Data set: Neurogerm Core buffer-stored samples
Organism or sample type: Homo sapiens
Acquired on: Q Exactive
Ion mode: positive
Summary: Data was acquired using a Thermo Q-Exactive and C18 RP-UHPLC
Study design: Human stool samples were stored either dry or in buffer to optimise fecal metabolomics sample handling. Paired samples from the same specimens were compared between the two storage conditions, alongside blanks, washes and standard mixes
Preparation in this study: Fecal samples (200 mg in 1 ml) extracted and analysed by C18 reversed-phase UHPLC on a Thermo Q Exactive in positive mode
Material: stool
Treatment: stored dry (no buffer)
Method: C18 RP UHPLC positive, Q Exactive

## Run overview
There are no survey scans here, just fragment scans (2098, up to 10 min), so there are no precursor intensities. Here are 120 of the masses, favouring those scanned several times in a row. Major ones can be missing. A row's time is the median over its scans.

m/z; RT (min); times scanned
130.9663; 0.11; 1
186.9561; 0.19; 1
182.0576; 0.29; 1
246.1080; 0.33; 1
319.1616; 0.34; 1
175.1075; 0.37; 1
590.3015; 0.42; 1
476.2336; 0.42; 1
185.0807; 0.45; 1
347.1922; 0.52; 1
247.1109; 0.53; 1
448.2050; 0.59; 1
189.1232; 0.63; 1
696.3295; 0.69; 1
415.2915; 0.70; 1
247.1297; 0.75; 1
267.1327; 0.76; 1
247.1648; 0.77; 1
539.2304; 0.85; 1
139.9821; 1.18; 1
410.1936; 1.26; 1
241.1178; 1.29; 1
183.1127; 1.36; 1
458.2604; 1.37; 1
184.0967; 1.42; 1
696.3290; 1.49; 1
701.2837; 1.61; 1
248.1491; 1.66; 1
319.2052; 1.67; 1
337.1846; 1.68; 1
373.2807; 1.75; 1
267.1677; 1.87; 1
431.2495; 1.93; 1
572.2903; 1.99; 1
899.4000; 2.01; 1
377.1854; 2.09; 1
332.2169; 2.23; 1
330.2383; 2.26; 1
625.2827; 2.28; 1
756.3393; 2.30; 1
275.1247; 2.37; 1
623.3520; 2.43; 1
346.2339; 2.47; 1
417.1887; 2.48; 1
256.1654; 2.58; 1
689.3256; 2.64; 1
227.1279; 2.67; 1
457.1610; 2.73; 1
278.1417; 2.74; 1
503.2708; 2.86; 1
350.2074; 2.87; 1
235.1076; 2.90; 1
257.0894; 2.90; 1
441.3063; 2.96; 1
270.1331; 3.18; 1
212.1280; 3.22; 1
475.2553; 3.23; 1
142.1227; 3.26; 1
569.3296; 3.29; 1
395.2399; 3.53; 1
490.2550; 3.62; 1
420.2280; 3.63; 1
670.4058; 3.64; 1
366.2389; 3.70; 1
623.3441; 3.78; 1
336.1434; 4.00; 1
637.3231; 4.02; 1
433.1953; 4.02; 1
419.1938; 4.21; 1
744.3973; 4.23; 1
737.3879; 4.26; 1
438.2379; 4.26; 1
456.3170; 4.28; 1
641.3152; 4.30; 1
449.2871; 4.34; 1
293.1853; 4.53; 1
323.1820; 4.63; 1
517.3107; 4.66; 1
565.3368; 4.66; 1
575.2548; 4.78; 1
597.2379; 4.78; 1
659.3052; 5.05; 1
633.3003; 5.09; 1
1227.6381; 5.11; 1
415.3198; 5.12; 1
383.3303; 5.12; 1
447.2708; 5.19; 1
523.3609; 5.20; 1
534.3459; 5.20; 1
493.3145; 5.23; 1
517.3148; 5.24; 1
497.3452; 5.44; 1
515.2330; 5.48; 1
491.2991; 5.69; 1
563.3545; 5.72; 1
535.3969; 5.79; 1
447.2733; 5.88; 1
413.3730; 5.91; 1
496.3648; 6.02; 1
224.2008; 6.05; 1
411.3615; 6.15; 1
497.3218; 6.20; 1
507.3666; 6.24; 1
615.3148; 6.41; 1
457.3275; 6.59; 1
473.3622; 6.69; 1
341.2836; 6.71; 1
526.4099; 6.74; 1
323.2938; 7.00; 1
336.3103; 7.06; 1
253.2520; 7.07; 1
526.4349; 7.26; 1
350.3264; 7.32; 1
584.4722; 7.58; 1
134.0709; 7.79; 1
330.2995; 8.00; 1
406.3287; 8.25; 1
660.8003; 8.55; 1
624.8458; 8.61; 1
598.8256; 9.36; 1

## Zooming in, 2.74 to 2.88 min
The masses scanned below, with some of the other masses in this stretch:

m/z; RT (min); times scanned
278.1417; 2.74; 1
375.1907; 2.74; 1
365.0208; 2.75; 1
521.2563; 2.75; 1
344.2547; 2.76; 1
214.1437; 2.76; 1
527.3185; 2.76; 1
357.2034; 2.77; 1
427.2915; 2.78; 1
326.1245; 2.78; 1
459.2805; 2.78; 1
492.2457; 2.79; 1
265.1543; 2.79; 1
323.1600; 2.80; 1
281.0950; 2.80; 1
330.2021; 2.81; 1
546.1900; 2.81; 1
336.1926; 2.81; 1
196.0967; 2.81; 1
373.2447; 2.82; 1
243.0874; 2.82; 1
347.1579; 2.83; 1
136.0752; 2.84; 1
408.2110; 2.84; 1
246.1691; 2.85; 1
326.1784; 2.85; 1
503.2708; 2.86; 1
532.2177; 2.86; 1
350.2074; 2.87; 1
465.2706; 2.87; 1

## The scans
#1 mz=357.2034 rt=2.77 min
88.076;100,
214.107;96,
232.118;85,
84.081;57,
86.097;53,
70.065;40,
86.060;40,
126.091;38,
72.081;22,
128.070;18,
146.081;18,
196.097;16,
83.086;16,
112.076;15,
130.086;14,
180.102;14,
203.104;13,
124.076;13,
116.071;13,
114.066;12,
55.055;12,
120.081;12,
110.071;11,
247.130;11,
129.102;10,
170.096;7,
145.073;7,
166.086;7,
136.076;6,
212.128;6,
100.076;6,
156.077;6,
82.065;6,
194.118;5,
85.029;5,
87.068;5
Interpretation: By mass alone: 88.076 C4H10NO+, 86.097 C5H12N+, 86.060 C4H8NO+, 84.081 C5H10N+, 70.065 C4H8N+. No confident formula. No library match.

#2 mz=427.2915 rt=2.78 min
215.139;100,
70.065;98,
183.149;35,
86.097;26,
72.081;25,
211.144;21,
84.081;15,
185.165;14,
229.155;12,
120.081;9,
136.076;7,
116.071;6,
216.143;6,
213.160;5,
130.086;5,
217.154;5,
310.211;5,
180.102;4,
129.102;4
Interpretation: C21H39N4O5+; most likely C21H38N4O5 as [M+H]+. No structure assigned. Likely class: Polypeptides.
Candidates for C21H38N4O5 [M+H]+, with the chance of each: CC(C)CC(NC(=O)C(N)C(C)C)C(=O)N1CCCC1C(=O)NC(C(=O)O)C(C)C: 0.15; CCC(C)C(NC(=O)C(N)C(C)C)C(=O)N1CCCC1C(=O)NC(C(=O)O)C(C)C (in silico): 0.07; not listed: 0.78

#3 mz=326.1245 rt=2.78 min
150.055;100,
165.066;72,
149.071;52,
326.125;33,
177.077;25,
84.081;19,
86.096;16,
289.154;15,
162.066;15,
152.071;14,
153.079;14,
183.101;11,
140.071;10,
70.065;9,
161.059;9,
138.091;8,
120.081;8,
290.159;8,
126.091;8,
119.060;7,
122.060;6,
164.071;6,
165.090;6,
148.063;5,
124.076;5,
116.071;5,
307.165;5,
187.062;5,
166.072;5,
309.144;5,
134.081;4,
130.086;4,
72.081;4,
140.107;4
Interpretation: Assigned product ions: 165.066 C8H9N2O2+, 150.055 C8H8NO2+. Best ion formula, uncertain: C16H16N5O3+.
Candidates for C16H15N5O3 [M+H]+, with the chance of each: COc1cc(C=NNC(=O)Cn2nnc3ccccc32)ccc1O: 0.21; COc1cccc(C=NNC(=O)Cn2nnc3ccccc32)c1O: 0.05; not listed: 0.74

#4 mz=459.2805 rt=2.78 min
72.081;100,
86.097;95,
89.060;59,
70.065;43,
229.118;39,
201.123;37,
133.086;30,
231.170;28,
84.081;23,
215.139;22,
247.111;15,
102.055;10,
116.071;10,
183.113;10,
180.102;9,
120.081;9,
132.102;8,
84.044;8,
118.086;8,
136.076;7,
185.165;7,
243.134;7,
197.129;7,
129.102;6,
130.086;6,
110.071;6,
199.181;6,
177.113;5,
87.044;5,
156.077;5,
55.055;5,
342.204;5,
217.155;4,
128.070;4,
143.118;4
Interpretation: Fragment formulas: 89.060 C4H9O2+, 86.097 C5H12N+, 72.081 C4H10N+. C21H39N4O7+; most likely C21H38N4O7 as [M+H]+. No structure assigned. Likely class: Polypeptides.
Candidates for C21H38N4O7 [M+H]+, with the chance of each: CC(C)CC(NC(=O)C(NC(=O)C(N)CCC(=O)O)C(C)C)C(=O)NC(C(=O)O)C(C)C (in silico): 0.16; not listed: 0.84

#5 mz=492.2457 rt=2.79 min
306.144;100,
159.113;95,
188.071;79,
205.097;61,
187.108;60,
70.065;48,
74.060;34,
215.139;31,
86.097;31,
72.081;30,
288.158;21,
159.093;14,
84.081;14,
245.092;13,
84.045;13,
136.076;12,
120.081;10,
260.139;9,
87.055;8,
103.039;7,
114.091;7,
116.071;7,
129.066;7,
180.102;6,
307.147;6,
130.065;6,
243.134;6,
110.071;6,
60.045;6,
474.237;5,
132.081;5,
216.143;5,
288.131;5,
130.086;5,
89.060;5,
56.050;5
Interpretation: C23H34N5O7+; most likely C23H33N5O7 as [M+H]+. No structure assigned.
Candidates for C23H33N5O7 [M+H]+, with the chance of each: CC(C)C(NC(=O)C(N)CO)C(=O)NC(C(=O)NC(Cc1c[nH]c2ccccc12)C(=O)O)C(C)O (in silico): 0.21; not listed: 0.79

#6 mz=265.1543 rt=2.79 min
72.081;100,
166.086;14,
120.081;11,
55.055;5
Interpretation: Likely Valylphenylalanine, CC(C)C(N)C(=O)NC(Cc1ccccc1)C(=O)O or a close isomer (C14H20N2O3, [M+H]+).

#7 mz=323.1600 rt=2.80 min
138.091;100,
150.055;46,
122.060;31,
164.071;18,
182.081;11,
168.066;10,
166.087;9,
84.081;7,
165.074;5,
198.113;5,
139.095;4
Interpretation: Best ion formula, uncertain: C16H23N2O5+. The call may need more than this one scan.

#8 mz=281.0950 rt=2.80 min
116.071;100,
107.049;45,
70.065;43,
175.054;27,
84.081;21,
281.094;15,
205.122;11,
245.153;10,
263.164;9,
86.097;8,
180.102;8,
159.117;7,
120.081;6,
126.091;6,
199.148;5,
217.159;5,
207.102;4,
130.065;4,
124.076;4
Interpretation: Best ion formula, uncertain: C13H17N2O3S+. Likely class: Carboxylic acids and derivatives.

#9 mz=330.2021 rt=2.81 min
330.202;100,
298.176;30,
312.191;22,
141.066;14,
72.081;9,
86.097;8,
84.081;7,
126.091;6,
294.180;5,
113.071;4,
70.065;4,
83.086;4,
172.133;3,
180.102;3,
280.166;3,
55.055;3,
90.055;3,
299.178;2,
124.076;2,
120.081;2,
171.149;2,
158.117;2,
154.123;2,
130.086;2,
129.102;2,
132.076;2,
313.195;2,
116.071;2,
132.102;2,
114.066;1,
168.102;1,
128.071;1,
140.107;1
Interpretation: Ion formula C15H28N3O5+; adduct and structure open.

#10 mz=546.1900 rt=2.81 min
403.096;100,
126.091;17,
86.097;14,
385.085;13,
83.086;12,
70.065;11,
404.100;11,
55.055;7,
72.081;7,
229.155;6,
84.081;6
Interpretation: By mass alone: 86.097 C5H12N+, 83.086 C6H11+, 72.081 C4H10N+, 70.065 C4H8N+, 55.055 C4H7+. No confident formula. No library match.

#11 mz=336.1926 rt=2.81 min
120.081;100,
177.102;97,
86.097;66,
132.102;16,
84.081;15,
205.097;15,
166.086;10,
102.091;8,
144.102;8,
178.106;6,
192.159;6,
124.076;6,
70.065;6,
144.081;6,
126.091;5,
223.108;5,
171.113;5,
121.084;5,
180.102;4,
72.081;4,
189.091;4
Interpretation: Peaks explained: 177.102 C10H13N2O+, 132.102 C6H14NO2+, 120.081 C8H10N+, 86.097 C5H12N+. Tentatively Leu-Gly-Phe, CC(C)CC(N)C(=O)NCC(=O)NC(Cc1ccccc1)C(=O)O or a related isomer (C17H25N3O4, [M+H]+).
Candidates for C17H25N3O4 [M+H]+, with the chance of each: Leu-Gly-Phe, CC(C)CC(N)C(=O)NCC(=O)NC(Cc1ccccc1)C(=O)O: 0.14; Ile-Gly-Phe, CCC(C)C(N)C(=O)NCC(=O)NC(Cc1ccccc1)C(=O)O: 0.06; Gly-Leu-Phe, CC(C)CC(NC(=O)CN)C(=O)NC(Cc1ccccc1)C(=O)O: 0.05; not listed: 0.75

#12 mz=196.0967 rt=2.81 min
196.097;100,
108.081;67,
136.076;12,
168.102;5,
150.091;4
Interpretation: Ion formula C10H14NO3+; adduct and structure open.

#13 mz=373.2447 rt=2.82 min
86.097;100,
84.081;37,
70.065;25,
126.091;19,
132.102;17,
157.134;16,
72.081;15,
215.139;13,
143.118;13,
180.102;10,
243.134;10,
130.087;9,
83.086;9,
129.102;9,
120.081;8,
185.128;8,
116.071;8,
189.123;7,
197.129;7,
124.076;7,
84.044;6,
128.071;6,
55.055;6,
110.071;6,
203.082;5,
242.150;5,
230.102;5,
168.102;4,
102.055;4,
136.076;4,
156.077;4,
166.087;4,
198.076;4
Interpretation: C17H33N4O5+; most likely C17H32N4O5 as [M+H]+. No structure assigned.

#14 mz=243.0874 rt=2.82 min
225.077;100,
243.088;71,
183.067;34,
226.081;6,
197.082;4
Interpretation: C12H11N4O2+; most likely C12H10N4O2 as [M+H]+. No structure assigned.
Candidates for C12H10N4O2 [M+H]+, with the chance of each: 3-([1,2,4]triazolo[3,4-a]phthalazin-3-yl)propanoic acid, O=C(O)CCc1nnc2c3ccccc3cnn12: 0.12; 3-([1,2,4]triazolo[1,5-c]quinazolin-2-yl)propanoic acid, O=C(O)CCc1nc2c3ccccc3ncn2n1: 0.04; not listed: 0.84

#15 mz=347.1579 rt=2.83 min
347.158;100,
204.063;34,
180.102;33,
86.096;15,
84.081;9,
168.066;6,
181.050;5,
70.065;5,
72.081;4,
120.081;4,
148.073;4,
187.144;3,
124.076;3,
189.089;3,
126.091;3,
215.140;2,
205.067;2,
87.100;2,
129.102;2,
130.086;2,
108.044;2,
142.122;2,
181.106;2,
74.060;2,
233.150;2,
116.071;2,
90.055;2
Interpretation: Best ion formula, uncertain: C18H23N2O5+. This scan alone may not settle the call.

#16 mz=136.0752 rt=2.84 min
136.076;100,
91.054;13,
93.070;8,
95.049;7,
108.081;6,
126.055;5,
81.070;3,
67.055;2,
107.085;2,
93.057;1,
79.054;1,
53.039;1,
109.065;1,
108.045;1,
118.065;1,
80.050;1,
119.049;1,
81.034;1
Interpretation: Fragment formulas: 95.049 C6H7O+, 93.070 C7H9+, 91.054 C7H7+. Ion formula C8H10NO+; adduct and structure open.

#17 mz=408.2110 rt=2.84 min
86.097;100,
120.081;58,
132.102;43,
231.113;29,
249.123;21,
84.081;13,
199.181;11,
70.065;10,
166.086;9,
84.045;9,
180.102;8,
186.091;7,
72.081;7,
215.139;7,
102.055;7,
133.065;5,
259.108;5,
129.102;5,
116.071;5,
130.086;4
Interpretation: Peaks explained: 231.113 C13H15N2O2+, 132.102 C6H14NO2+, 120.081 C8H10N+, 86.097 C5H12N+. C20H30N3O6+; most likely C20H29N3O6 as [M+H]+. No structure assigned.
Candidates for C20H29N3O6 [M+H]+, with the chance of each: Glu-Phe-Ile, CCC(C)C(NC(=O)C(Cc1ccccc1)NC(=O)C(N)CCC(=O)O)C(=O)O: 0.10; Glu-Ile-Phe, CCC(C)C(NC(=O)C(N)CCC(=O)O)C(=O)NC(Cc1ccccc1)C(=O)O: 0.07; not listed: 0.83

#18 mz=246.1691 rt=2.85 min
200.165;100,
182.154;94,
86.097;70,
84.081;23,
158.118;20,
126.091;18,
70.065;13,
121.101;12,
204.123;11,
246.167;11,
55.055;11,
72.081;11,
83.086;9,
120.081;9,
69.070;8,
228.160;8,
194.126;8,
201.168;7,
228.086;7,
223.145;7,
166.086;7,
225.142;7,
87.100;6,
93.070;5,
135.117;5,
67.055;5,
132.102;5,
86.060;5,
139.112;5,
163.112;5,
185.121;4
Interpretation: Ion formula C12H24NO4+; adduct and structure open. Likely class: Carboxylic acids and derivatives.

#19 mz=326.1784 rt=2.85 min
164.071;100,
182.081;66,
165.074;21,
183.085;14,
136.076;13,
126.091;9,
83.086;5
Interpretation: Candidate ion formulas, none certain: C17H28NO3S+, score 0.67. Top candidate: [M+H]+ of C17H27NO3S. If C17H28NO3S+: fragment formulas: 182.081 C9H12NO3+, 164.071 C9H10NO2+, 136.076 C8H10NO+, 126.091 C7H12NO+, 83.086 C6H11+. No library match.

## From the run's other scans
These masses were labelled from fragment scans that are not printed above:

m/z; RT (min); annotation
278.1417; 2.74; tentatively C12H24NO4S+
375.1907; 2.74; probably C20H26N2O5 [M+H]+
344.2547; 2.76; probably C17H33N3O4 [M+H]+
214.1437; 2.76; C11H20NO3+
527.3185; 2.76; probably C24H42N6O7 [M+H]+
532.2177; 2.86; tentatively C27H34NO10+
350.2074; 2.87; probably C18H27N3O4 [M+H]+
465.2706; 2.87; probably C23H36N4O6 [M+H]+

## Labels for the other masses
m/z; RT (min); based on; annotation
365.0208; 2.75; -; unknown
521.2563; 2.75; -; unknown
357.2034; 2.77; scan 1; unknown
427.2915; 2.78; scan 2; probably C21H38N4O5 [M+H]+
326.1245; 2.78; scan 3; tentatively C16H16N5O3+
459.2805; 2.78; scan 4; probably C21H38N4O7 [M+H]+
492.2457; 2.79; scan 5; probably C23H33N5O7 [M+H]+
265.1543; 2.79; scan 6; likely Valylphenylalanine or an isomer, C14H20N2O3 [M+H]+
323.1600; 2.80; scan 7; tentatively C16H23N2O5+
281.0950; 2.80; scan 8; tentatively C13H17N2O3S+
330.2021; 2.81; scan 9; C15H28N3O5+
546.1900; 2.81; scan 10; unknown
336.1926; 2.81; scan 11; tentatively Leu-Gly-Phe or an isomer, C17H25N3O4 [M+H]+
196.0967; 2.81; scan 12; C10H14NO3+
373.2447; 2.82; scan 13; probably C17H32N4O5 [M+H]+
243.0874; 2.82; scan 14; probably C12H10N4O2 [M+H]+
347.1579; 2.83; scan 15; tentatively C18H23N2O5+
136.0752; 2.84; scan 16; C8H10NO+
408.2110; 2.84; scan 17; probably C20H29N3O6 [M+H]+
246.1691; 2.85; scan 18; C12H24NO4+
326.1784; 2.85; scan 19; unknown
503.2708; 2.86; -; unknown